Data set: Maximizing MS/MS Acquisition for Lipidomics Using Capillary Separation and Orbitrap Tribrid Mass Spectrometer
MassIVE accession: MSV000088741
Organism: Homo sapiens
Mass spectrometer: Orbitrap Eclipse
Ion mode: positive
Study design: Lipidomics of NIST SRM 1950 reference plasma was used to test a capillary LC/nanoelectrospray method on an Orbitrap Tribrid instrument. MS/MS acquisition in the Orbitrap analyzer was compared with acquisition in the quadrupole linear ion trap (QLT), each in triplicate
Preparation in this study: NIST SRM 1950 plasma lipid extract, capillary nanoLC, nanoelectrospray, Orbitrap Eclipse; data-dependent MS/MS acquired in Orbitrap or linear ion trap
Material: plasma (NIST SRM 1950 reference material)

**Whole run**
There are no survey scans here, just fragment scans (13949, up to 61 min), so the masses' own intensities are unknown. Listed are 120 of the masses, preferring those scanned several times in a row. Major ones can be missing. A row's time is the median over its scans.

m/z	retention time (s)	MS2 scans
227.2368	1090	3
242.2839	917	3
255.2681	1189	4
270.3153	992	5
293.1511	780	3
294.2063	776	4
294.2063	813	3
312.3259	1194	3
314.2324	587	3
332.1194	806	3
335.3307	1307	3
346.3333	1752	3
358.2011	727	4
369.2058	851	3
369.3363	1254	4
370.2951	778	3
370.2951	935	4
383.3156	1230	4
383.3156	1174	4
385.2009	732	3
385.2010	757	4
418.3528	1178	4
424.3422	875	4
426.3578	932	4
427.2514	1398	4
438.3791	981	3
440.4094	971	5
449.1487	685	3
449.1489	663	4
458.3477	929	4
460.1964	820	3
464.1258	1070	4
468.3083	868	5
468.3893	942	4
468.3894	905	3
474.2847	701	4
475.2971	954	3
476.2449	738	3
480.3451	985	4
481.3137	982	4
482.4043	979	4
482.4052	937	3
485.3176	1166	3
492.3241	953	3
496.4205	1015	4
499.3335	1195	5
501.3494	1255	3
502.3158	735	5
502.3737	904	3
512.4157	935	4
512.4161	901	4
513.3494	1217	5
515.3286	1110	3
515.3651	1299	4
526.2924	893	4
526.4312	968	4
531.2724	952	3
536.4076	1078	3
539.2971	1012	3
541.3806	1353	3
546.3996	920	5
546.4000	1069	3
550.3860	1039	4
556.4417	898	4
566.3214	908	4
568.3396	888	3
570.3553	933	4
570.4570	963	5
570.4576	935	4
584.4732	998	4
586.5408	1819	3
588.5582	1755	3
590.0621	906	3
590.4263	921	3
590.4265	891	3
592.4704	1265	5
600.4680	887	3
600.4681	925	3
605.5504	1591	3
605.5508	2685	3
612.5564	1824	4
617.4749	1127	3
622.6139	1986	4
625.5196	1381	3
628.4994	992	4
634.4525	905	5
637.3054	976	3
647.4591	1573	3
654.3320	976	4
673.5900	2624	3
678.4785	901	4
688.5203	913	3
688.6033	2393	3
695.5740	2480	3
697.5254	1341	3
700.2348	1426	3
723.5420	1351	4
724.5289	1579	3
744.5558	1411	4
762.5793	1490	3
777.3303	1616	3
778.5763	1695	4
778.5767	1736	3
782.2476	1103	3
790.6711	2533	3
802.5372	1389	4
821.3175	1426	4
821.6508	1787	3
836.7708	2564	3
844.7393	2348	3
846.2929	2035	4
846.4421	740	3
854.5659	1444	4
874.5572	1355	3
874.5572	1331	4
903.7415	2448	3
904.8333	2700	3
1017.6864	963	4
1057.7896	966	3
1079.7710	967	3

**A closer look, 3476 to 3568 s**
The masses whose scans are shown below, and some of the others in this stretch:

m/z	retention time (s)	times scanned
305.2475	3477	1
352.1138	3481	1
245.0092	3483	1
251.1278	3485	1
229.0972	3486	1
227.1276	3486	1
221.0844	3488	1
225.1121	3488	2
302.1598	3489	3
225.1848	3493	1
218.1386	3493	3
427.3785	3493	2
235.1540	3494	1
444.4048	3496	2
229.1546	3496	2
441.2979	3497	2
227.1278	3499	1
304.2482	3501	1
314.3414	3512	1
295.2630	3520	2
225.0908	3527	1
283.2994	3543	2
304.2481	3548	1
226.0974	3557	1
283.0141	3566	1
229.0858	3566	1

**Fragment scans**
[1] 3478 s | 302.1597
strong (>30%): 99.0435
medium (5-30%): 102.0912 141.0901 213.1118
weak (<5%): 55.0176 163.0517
Ion formula C14H24NO6+; adduct and structure open. Estimated probability 0.99.
Peak assignments: m/z 213.1118 C11H17O4+ (loss of C3H7NO2); m/z 141.0901 C8H13O2+; m/z 99.0435 C5H7O2+; m/z 55.0176 C3H3O+

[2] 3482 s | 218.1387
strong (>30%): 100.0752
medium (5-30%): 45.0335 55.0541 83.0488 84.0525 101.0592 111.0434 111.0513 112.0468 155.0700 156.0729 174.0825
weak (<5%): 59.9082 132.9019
Ion formula C10H20NO4+; adduct and structure open. Estimated probability 1.00.
Peak assignments: m/z 155.0700 C8H11O3+; m/z 111.0434 C6H7O2+; m/z 101.0592 C5H9O2+; m/z 100.0752 C5H10NO+; m/z 83.0488 C5H7O+; m/z 55.0541 C4H7+; m/z 45.0335 C2H5O+

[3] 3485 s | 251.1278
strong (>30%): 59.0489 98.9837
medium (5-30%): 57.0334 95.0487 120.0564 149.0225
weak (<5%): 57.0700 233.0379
Ion C14H19O4+, likely [M+H]+ of C14H18O4; structure open. Estimated probability 0.94.
Chance of each structure for C14H18O4 [M+H]+: Dipropyl phthalate, CCCOC(=O)c1ccccc1C(=O)OCCC 28%; CC1COC(c2ccc(C3OCC(C)O3)cc2)O1 6%; ethyl 2-(4-acetylphenoxy)-2-methylpropanoate, CCOC(=O)C(C)(C)Oc1ccc(C(C)=O)cc1 3%; CC(C)(O)C(=O)c1ccc(C(=O)C(C)(C)O)cc1 3%; none of these 60%
Peak assignments: m/z 149.0225 C8H5O3+; m/z 95.0487 C6H7O+; m/z 59.0489 C3H7O+; m/z 57.0334 C3H5O+

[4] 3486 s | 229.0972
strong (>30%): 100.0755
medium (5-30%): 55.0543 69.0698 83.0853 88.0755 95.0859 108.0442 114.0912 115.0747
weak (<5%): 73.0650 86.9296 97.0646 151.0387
Precursor ion composition C13H13N2O2+; no structure assigned.
Peak assignments: m/z 108.0442 C6H6NO+; m/z 97.0646 C6H9O+; m/z 69.0698 C5H9+; m/z 55.0543 C4H7+

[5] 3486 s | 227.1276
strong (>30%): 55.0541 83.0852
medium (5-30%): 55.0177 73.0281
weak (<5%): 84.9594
Ion C12H19O4+, likely [M+H]+ of C12H18O4; structure open. Estimated probability 0.99.
Chance of each structure for C12H18O4 [M+H]+: 1,6-Bis(acryloyloxy)hexane, C=CC(=O)OCCCCCCOC(=O)C=C 49%; (3-methyl-5-prop-2-enoyloxypentyl) prop-2-enoate, C=CC(=O)OCCC(C)CCOC(=O)C=C 7%; 2-prop-2-enoyloxyhexyl prop-2-enoate, C=CC(=O)OCC(CCCC)OC(=O)C=C 4%; 5-prop-2-enoyloxyhexyl prop-2-enoate, C=CC(=O)OCCCCC(C)OC(=O)C=C 4%; none of these 36%
Peak assignments: m/z 83.0852 C6H11+; m/z 73.0281 C3H5O2+; m/z 55.0541 C4H7+; m/z 55.0177 C3H3O+

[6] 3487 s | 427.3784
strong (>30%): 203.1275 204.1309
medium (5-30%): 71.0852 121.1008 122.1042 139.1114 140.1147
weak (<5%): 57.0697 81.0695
Ion C26H51O4+, likely [M+H]+ of C26H50O4; structure open. Estimated probability 0.99. Likely class: Fatty Acyls.
Peak assignments: m/z 203.1275 C10H19O4+; m/z 139.1114 C9H15O+; m/z 121.1008 C9H13+; m/z 81.0695 C6H9+; m/z 71.0852 C5H11+; m/z 57.0697 C4H9+

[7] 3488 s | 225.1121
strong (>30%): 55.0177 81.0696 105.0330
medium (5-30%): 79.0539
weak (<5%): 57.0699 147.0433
Ion formula C12H17O4+; adduct and structure open. Estimated probability 0.99.
Peak assignments: m/z 147.0433 C9H7O2+; m/z 105.0330 C7H5O+; m/z 81.0696 C6H9+; m/z 79.0539 C6H7+; m/z 55.0177 C3H3O+

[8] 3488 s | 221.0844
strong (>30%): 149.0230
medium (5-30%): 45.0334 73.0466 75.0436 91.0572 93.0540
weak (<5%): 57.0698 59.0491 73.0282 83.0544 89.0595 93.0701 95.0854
Low-mass fragments fit 93.0540 C3H9O3+, 75.0436 C3H7O2+, 45.0334 C2H5O+.

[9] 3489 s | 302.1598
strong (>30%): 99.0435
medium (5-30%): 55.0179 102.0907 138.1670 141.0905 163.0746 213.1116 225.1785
Ion formula C14H24NO6+; adduct and structure open. Estimated probability 0.99.
Peak assignments: m/z 213.1116 C11H17O4+ (loss of C3H7NO2); m/z 163.0746 C10H11O2+; m/z 141.0905 C8H13O2+; m/z 99.0435 C5H7O2+; m/z 55.0179 C3H3O+

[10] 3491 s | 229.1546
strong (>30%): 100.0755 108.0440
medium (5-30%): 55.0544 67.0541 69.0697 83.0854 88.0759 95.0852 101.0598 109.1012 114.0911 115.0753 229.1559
Tentative composition C11H21N2O3+. Estimated probability 0.81.
Peak assignments: m/z 229.1559 precursor; m/z 115.0753 C6H11O2+; m/z 114.0911 C6H12NO+; m/z 109.1012 C8H13+; m/z 108.0440 C6H6NO+; m/z 101.0598 C5H9O2+; m/z 100.0755 C5H10NO+; m/z 95.0852 C7H11+; m/z 88.0759 C4H10NO+; m/z 83.0854 C6H11+; m/z 69.0697 C5H9+; m/z 67.0541 C5H7+; m/z 55.0544 C4H7+

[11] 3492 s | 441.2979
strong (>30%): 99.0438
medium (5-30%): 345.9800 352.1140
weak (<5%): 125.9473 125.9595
Likely Maxacalcitol, C=C1C(=CC=C2CCCC3(C)C2CCC3C(C)OCCC(C)(C)O)CC(O)CC1O (C26H42O4, [M+Na]+). Estimated probability 0.71.
Chance of each structure for C26H42O4 [M+Na]+: Maxacalcitol, C=C1C(=CC=C2CCCC3(C)C2CCC3C(C)OCCC(C)(C)O)CC(O)CC1O 71%; none of these 29%
Peak assignments: m/z 99.0438 C5H7O2+

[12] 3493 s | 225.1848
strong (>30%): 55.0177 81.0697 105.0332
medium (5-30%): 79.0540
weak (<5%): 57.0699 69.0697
Ion formula C14H25O2+; adduct and structure open. Estimated probability 1.00.
Peak assignments: m/z 81.0697 C6H9+; m/z 79.0540 C6H7+; m/z 57.0699 C4H9+; m/z 55.0177 C3H3O+

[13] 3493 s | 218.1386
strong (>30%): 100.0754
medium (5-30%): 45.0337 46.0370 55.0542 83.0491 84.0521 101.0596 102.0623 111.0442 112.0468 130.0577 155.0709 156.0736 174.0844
Ion formula C10H20NO4+; adduct and structure open. Estimated probability 1.00.
Peak assignments: m/z 111.0442 C6H7O2+; m/z 101.0596 C5H9O2+; m/z 100.0754 C5H10NO+; m/z 83.0491 C5H7O+; m/z 55.0542 C4H7+; m/z 45.0337 C2H5O+

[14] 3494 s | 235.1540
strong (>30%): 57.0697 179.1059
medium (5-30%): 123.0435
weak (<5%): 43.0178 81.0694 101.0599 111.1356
Ion C11H23O5+, likely [M+H]+ of C11H22O5; structure open. Estimated probability 0.85.
Peak assignments: m/z 123.0435 C7H7O2+; m/z 101.0599 C5H9O2+; m/z 57.0697 C4H9+; m/z 43.0178 C2H3O+

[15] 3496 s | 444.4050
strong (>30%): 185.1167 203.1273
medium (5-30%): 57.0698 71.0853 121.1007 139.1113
Ion formula C26H54NO4+; adduct and structure open. Estimated probability 1.00. Likely class: Fatty Acyls.
Peak assignments: m/z 203.1273 C10H19O4+; m/z 185.1167 C10H17O3+; m/z 139.1113 C9H15O+; m/z 121.1007 C9H13+; m/z 71.0853 C5H11+; m/z 57.0698 C4H9+

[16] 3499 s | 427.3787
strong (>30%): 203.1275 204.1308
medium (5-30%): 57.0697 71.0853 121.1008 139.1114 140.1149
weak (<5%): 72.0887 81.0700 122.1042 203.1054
Ion C26H51O4+, likely [M+H]+ of C26H50O4; structure open. Estimated probability 0.99. Likely class: Fatty Acyls.
Peak assignments: m/z 203.1275 C10H19O4+; m/z 139.1114 C9H15O+; m/z 121.1008 C9H13+; m/z 71.0853 C5H11+; m/z 57.0697 C4H9+

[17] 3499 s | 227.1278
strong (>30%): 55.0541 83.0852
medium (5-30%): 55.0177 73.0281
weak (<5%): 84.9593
Ion C12H19O4+, likely [M+H]+ of C12H18O4; structure open. Estimated probability 0.99.
Chance of each structure for C12H18O4 [M+H]+: 1,6-Bis(acryloyloxy)hexane, C=CC(=O)OCCCCCCOC(=O)C=C 49%; (3-methyl-5-prop-2-enoyloxypentyl) prop-2-enoate, C=CC(=O)OCCC(C)CCOC(=O)C=C 7%; 2-prop-2-enoyloxyhexyl prop-2-enoate, C=CC(=O)OCC(CCCC)OC(=O)C=C 4%; 5-prop-2-enoyloxyhexyl prop-2-enoate, C=CC(=O)OCCCCC(C)OC(=O)C=C 4%; none of these 36%
Peak assignments: m/z 83.0852 C6H11+; m/z 73.0281 C3H5O2+; m/z 55.0541 C4H7+; m/z 55.0177 C3H3O+

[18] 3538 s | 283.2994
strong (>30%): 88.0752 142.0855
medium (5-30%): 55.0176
Low-mass fragments fit 55.0176 C3H3O+.

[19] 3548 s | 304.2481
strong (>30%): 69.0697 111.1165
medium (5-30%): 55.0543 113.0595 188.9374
Ion formula C16H34NO4+; adduct and structure open. Estimated probability 0.92. Likely class: Carboxylic acids and derivatives.
Peak assignments: m/z 113.0595 C6H9O2+; m/z 111.1165 C8H15+; m/z 69.0697 C5H9+; m/z 55.0543 C4H7+

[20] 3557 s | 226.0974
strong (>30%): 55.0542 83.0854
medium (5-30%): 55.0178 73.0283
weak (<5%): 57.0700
Low-mass fragments fit 83.0854 C6H11+, 55.0542 C4H7+, 55.0178 C3H3O+.

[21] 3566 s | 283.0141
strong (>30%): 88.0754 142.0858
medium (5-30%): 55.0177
Low-mass fragments fit 55.0177 C3H3O+. Candidate ion formulas, none certain: C7H15Cl2N2NaO2P+, score 0.09.

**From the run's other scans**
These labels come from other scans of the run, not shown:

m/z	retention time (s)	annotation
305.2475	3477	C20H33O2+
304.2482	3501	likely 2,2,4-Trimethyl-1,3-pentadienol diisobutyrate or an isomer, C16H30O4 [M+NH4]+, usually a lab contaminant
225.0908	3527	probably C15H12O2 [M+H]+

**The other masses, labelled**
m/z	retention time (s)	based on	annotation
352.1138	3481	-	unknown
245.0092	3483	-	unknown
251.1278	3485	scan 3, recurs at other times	probably C14H18O4 [M+H]+ (perhaps background, or a peak's tail)
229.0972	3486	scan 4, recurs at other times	C13H13N2O2+ (perhaps background, or a peak's tail)
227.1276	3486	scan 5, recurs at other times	probably C12H18O4 [M+H]+ (perhaps background, or a peak's tail)
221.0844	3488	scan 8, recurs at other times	unknown (perhaps background, or a peak's tail)
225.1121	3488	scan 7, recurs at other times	C12H17O4+ (perhaps background, or a peak's tail)
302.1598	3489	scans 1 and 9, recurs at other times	C14H24NO6+ (perhaps background, or a peak's tail)
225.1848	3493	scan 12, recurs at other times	C14H25O2+ (perhaps background, or a peak's tail)
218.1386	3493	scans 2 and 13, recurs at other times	C10H20NO4+ (perhaps background, or a peak's tail)
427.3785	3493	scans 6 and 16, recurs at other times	probably C26H50O4 [M+H]+ (perhaps background, or a peak's tail)
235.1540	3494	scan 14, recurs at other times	probably C11H22O5 [M+H]+ (perhaps background, or a peak's tail)
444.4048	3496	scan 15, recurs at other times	C26H54NO4+ (perhaps background, or a peak's tail)
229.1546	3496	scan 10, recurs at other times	tentatively C11H21N2O3+ (perhaps background, or a peak's tail)
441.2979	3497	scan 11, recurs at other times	likely Maxacalcitol, C26H42O4 [M+Na]+ (perhaps background, or a peak's tail)
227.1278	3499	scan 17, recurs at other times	probably C12H18O4 [M+H]+ (perhaps background, or a peak's tail)
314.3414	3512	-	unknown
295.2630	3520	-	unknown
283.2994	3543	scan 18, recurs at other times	unknown (perhaps background, or a peak's tail)
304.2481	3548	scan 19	C16H34NO4+
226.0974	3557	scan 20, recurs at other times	unknown (perhaps background, or a peak's tail)
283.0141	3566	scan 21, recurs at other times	unknown (perhaps background, or a peak's tail)
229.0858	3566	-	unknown